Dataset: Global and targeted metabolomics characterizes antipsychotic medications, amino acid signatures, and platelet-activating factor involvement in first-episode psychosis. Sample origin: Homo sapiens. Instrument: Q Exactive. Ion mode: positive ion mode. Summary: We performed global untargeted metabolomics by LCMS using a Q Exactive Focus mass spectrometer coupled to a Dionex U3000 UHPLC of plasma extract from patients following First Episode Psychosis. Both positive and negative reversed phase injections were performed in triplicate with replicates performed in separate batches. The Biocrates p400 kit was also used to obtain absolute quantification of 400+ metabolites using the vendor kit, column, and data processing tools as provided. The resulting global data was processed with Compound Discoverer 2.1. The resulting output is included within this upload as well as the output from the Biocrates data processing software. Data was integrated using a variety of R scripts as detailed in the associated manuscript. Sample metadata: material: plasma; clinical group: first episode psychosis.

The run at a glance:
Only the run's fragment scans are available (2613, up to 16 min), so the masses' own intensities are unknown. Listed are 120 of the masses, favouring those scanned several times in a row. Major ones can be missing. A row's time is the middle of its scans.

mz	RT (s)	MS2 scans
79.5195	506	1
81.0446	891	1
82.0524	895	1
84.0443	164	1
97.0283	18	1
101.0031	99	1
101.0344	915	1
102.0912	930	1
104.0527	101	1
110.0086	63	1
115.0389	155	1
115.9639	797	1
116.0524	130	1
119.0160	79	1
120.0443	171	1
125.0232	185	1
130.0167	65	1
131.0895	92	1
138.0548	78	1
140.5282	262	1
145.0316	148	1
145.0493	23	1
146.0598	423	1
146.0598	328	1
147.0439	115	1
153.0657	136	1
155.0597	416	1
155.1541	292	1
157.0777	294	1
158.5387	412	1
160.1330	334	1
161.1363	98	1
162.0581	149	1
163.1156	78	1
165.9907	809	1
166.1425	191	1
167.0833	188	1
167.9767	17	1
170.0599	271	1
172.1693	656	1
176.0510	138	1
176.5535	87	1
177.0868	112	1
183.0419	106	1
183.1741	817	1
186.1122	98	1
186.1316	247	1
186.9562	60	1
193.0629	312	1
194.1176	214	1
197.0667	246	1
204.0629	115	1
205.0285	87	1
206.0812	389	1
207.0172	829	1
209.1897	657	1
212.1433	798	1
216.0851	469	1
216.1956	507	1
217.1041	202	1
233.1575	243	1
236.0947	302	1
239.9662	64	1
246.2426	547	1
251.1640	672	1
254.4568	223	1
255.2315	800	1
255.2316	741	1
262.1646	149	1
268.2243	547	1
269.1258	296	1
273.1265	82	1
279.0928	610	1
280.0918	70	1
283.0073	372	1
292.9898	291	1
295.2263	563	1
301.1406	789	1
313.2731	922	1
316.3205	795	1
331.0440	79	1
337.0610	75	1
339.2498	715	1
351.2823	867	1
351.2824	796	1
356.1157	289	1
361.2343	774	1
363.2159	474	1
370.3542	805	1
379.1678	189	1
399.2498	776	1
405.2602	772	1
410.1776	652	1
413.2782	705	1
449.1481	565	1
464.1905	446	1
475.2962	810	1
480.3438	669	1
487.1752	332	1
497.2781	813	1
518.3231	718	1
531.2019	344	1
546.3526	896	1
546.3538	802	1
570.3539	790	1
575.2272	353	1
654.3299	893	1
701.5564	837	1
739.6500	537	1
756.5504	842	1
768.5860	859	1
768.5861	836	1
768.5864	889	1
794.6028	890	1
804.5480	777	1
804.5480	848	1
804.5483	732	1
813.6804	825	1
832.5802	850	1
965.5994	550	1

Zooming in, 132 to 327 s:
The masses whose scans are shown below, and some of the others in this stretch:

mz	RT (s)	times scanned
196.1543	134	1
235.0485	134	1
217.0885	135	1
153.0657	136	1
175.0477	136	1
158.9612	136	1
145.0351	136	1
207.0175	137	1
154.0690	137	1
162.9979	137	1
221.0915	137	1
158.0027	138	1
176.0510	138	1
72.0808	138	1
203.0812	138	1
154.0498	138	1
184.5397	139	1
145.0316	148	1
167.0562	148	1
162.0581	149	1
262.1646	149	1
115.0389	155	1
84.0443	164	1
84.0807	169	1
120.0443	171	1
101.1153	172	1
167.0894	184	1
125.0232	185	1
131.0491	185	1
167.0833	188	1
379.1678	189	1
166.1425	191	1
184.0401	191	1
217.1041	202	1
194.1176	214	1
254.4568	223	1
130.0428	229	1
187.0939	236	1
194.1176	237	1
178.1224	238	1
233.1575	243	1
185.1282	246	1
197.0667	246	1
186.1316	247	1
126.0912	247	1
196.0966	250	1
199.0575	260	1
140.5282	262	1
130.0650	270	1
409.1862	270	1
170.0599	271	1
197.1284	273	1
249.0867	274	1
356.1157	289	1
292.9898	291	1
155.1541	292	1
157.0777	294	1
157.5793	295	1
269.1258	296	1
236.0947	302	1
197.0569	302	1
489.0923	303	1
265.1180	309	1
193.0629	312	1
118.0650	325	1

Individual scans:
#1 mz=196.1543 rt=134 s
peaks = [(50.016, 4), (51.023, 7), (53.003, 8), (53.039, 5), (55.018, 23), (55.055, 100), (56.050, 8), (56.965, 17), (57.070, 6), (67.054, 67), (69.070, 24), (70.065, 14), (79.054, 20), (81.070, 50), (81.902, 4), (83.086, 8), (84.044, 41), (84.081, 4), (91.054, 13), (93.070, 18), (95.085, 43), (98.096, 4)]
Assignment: No confident match or formula.

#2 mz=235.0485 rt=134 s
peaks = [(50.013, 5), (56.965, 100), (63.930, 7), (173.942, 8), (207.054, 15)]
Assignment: Reads as inorganic or metal-containing ion.

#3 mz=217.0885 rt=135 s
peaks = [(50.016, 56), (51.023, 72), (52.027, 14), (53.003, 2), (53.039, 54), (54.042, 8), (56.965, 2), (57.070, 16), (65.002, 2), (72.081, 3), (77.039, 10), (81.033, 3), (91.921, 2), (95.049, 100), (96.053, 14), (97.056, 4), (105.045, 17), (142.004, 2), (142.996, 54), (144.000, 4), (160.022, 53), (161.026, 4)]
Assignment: Small ions: 95.049 C6H7O+, 57.070 C4H9+, 53.039 C4H5+, 51.023 C4H3+. Candidate ion formulas, none certain: C10H17O3S+ 0.19.

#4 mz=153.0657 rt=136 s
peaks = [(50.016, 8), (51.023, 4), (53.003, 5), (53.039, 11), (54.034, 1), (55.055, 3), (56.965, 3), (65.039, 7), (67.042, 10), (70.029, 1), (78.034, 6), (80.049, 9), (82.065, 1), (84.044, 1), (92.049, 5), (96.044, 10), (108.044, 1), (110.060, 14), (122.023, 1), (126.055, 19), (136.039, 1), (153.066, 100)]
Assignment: Assigned product ions: 126.055 C6H8NO2+, 110.060 C6H8NO+, 96.044 C5H6NO+, 53.039 C4H5+. Best structure, with high confidence: N1-Methyl-2-pyridone-5-carboxamide, Cn1cc(C(N)=O)ccc1=O (C7H8N2O2, [M+H]+).
Possible structures for C7H8N2O2 [M+H]+ (probability): N1-Methyl-2-pyridone-5-carboxamide, Cn1cc(C(N)=O)ccc1=O (0.92) | something else (0.08)

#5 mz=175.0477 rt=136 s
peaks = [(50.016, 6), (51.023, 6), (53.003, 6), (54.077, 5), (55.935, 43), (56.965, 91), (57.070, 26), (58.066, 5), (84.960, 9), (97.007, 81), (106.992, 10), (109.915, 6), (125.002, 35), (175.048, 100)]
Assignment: Elutes with scan 4, and the two masses fit one molecule, C7H8N2O2, as [M+H]+ there and [M+Na]+ here. So this ion is probably C7H8N2NaO2+.

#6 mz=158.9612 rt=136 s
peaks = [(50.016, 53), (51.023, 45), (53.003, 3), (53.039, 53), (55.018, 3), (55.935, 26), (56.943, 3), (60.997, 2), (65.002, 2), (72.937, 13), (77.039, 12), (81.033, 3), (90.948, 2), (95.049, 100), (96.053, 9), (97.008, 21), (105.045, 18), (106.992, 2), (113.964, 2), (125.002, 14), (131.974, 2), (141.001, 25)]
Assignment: Likely iron adduct ion: FeC3H5NO3+. A better scan would help confirm this.

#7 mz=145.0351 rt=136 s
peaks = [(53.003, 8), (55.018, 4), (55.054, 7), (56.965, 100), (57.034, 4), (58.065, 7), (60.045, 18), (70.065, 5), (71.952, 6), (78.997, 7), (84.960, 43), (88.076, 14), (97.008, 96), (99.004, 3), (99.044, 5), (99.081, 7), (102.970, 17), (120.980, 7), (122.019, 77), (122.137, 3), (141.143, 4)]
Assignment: No annotation.

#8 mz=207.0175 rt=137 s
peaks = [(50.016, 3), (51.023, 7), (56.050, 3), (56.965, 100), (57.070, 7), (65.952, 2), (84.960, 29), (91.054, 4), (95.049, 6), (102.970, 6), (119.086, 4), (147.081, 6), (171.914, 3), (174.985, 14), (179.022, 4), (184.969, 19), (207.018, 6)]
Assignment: Likely calcium adduct ion: CaC5H11O6+.

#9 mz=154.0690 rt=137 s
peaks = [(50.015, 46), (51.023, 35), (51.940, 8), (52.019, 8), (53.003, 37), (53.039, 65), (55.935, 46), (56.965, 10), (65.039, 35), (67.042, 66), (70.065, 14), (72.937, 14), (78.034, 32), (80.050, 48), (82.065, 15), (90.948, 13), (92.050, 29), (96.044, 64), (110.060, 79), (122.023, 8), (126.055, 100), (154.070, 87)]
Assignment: [M+H]+ of C7H8N2O2, probably N1-Methyl-2-pyridone-5-carboxamide, Cn1cc(C(N)=O)ccc1=O. Likely class: Pyridines and derivatives. What was isolated is the M+1 isotope of that ion.

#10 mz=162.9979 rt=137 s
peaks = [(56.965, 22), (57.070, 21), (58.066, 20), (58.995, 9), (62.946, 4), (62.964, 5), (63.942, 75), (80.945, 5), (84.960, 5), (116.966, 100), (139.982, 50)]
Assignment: Reads as inorganic or metal-containing ion.

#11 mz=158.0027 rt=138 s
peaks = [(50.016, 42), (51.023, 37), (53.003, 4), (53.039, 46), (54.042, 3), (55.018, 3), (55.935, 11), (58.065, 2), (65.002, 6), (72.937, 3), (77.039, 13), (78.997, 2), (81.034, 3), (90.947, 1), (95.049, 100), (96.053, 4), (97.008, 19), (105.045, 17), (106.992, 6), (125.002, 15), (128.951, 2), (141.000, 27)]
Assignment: Small ions: 51.023 C4H3+.

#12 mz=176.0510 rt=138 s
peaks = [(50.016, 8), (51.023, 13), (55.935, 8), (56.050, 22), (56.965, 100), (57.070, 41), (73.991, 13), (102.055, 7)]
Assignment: Small ions: 57.070 C4H9+, 56.050 C3H6N+, 51.023 C4H3+.

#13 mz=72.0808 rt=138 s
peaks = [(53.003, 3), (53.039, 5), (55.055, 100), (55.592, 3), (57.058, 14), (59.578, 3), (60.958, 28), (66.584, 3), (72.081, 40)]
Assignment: Losses from the precursor: NH3 to 55.055. Ion formula C4H10N+; adduct and structure open.

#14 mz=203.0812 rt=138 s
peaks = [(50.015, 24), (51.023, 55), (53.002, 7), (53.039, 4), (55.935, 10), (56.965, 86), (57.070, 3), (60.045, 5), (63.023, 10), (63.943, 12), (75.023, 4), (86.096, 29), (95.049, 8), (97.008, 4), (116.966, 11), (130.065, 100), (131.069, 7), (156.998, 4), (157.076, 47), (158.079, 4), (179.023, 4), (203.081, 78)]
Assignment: Fragment formulas: 157.076 C10H9N2+, 130.065 C9H8N+, 63.023 C5H3+, 51.023 C4H3+. Ion formula C11H11N2O2+; adduct and structure open.

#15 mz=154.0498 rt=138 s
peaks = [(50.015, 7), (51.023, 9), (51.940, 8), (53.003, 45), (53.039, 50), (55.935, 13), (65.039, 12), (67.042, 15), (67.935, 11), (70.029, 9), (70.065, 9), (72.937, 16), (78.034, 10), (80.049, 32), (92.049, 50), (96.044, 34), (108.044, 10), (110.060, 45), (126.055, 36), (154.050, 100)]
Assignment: Fragments: 92.049 C6H6N+, 53.039 C4H5+. C7H8NO3+; most likely C7H7NO3 as [M+H]+. No structure assigned. Likely class: Pyridines and derivatives.

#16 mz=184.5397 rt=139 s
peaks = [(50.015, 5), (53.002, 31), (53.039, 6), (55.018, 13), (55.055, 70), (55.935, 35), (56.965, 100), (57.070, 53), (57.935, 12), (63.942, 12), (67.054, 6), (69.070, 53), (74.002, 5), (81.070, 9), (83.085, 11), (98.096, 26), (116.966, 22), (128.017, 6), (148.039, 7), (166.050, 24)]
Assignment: Unknown.

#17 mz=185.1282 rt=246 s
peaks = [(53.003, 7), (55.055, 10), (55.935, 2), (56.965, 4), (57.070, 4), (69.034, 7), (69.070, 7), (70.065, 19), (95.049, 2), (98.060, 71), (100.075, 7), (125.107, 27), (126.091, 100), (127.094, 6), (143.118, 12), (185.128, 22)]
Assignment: Fragments: 126.091 C7H12NO+, 125.107 C7H13N2+, 98.060 C5H8NO+. Ion formula C9H17N2O2+; adduct and structure open.

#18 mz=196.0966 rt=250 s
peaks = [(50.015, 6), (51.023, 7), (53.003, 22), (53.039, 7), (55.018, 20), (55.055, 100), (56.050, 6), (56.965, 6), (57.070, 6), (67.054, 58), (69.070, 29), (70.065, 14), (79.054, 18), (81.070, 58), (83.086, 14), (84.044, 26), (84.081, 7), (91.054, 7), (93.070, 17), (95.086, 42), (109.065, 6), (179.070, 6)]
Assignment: Assigned product ions: 95.086 C7H11+, 84.044 C4H6NO+, 81.070 C6H9+, 69.070 C5H9+, 67.054 C5H7+, 55.055 C4H7+. C10H14NO3+; most likely C10H13NO3 as [M+H]+. No structure assigned.
Possible structures for C10H13NO3 [M+H]+ (probability): Tyrosine methyl ester, COC(=O)C(N)Cc1ccc(O)cc1 (0.12) | something else (0.88)

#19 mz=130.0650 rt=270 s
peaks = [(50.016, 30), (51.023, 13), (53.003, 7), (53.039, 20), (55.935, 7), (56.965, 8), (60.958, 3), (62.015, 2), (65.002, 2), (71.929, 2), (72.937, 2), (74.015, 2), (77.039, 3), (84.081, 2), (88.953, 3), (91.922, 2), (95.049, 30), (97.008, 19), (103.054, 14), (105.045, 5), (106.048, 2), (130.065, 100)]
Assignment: Peaks explained: 103.054 C8H7+, 53.039 C4H5+. Ion formula C9H8N+; adduct and structure open.

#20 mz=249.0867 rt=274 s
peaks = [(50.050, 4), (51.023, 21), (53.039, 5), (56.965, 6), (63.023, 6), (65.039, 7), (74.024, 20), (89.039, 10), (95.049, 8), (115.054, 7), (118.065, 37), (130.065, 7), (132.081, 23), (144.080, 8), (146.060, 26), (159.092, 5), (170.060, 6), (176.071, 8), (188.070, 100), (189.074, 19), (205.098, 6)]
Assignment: Fragments: 188.070 C11H10NO2+, 146.060 C9H8NO+, 132.081 C9H10N+, 118.065 C8H8N+. C12H13N2O4+; most likely C12H12N2O4 as [M+H]+. No structure assigned.

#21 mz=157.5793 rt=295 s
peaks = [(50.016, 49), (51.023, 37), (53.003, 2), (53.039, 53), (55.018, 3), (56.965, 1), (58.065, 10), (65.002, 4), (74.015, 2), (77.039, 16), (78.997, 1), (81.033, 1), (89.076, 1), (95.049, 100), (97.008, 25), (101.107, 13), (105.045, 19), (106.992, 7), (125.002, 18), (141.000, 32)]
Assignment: Not annotated.

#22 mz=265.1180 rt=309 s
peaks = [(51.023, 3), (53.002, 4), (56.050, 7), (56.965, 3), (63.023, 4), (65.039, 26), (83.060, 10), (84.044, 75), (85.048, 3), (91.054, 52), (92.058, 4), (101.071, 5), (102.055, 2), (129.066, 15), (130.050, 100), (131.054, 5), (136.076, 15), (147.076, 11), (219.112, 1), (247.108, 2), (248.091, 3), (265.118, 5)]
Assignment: Assigned ions: 136.076 C8H10NO+, 130.050 C5H8NO3+, 91.054 C7H7+, 84.044 C4H6NO+. C13H16N2O4, seen as [M+H]+. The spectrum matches Phenylacetylglutamine, N=C(O)CCC(N=C(O)Cc1ccccc1)C(=O)O (MSI level 2).

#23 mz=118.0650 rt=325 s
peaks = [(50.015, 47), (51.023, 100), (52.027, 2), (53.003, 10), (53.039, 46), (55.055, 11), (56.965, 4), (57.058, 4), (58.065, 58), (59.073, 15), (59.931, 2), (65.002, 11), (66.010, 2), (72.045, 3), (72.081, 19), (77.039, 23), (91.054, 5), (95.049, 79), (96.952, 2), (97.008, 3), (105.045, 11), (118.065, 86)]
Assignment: Fragment formulas: 91.054 C7H7+, 77.039 C6H5+, 53.039 C4H5+, 51.023 C4H3+. Ion formula C8H8N+; adduct and structure open.

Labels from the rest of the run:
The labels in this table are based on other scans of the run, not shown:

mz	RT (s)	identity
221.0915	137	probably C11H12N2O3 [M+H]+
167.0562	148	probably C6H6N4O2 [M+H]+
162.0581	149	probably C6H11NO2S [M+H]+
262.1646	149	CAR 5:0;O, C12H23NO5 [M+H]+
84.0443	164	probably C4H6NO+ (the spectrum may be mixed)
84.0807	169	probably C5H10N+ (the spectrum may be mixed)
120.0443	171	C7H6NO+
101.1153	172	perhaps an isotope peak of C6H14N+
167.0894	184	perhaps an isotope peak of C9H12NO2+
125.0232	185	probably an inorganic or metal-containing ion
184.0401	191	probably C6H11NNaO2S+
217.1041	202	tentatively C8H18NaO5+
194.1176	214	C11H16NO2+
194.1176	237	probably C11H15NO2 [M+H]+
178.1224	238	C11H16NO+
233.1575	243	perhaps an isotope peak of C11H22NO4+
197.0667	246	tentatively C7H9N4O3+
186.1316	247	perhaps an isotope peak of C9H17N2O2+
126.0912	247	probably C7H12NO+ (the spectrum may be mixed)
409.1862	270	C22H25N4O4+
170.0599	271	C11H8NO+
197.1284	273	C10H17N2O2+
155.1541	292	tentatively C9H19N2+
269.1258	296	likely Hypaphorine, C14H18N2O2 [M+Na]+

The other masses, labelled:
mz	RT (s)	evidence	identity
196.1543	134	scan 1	unknown
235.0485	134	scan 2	probably an inorganic or metal-containing ion
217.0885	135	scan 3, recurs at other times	unknown (perhaps background, or a peak's tail)
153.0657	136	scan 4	N1-Methyl-2-pyridone-5-carboxamide, C7H8N2O2 [M+H]+
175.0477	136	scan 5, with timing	probably [M+Na]+ of the molecule that gives 153.0657 (N1-Methyl-2-pyridone-5-carboxamide)
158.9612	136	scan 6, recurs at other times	probably an iron adduct ion (perhaps background, or a peak's tail)
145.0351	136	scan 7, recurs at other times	unknown (perhaps background, or a peak's tail)
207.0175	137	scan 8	probably a calcium adduct ion
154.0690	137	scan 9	perhaps an isotope peak of C7H9N2O2+
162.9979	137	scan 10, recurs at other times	probably an inorganic or metal-containing ion (perhaps background, or a peak's tail)
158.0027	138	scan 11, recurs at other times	unknown (perhaps background, or a peak's tail)
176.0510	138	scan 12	unknown
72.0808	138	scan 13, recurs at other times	C4H10N+ (perhaps background, or a peak's tail)
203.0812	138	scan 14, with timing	probably [M+H-H2O]+ of the molecule that gives 221.0915 (C11H12N2O3)
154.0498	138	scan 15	probably C7H7NO3 [M+H]+
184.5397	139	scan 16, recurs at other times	unknown (perhaps background, or a peak's tail)
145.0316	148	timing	probably [M+H-NH3]+ of the molecule that gives 162.0581 (C6H11NO2S)
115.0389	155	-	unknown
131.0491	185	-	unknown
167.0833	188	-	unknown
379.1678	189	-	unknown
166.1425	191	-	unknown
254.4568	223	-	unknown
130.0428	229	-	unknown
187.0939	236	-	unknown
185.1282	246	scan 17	C9H17N2O2+
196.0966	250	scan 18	probably C10H13NO3 [M+H]+
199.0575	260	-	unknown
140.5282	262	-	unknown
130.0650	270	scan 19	C9H8N+
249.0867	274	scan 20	probably C12H12N2O4 [M+H]+
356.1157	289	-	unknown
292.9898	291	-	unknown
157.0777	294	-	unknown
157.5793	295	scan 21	unknown
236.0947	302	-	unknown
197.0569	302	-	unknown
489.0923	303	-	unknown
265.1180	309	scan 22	putatively Phenylacetylglutamine, C13H16N2O4 [M+H]+
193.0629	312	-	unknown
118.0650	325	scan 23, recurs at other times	C8H8N+ (perhaps background, or a peak's tail)

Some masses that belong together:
- At 136 s, 2 masses probably come from one molecule, N1-Methyl-2-pyridone-5-carboxamide (C7H8N2O2): 153.0657 [M+H]+ and 175.0477 [M+Na]+.
- At 137 s, 2 masses probably come from one molecule, C11H12N2O3: 221.0915 [M+H]+ and 203.0812 [M+H-H2O]+.
- At 149 s, 2 masses probably come from one molecule, C6H11NO2S: 162.0581 [M+H]+ and 145.0316 [M+H-NH3]+.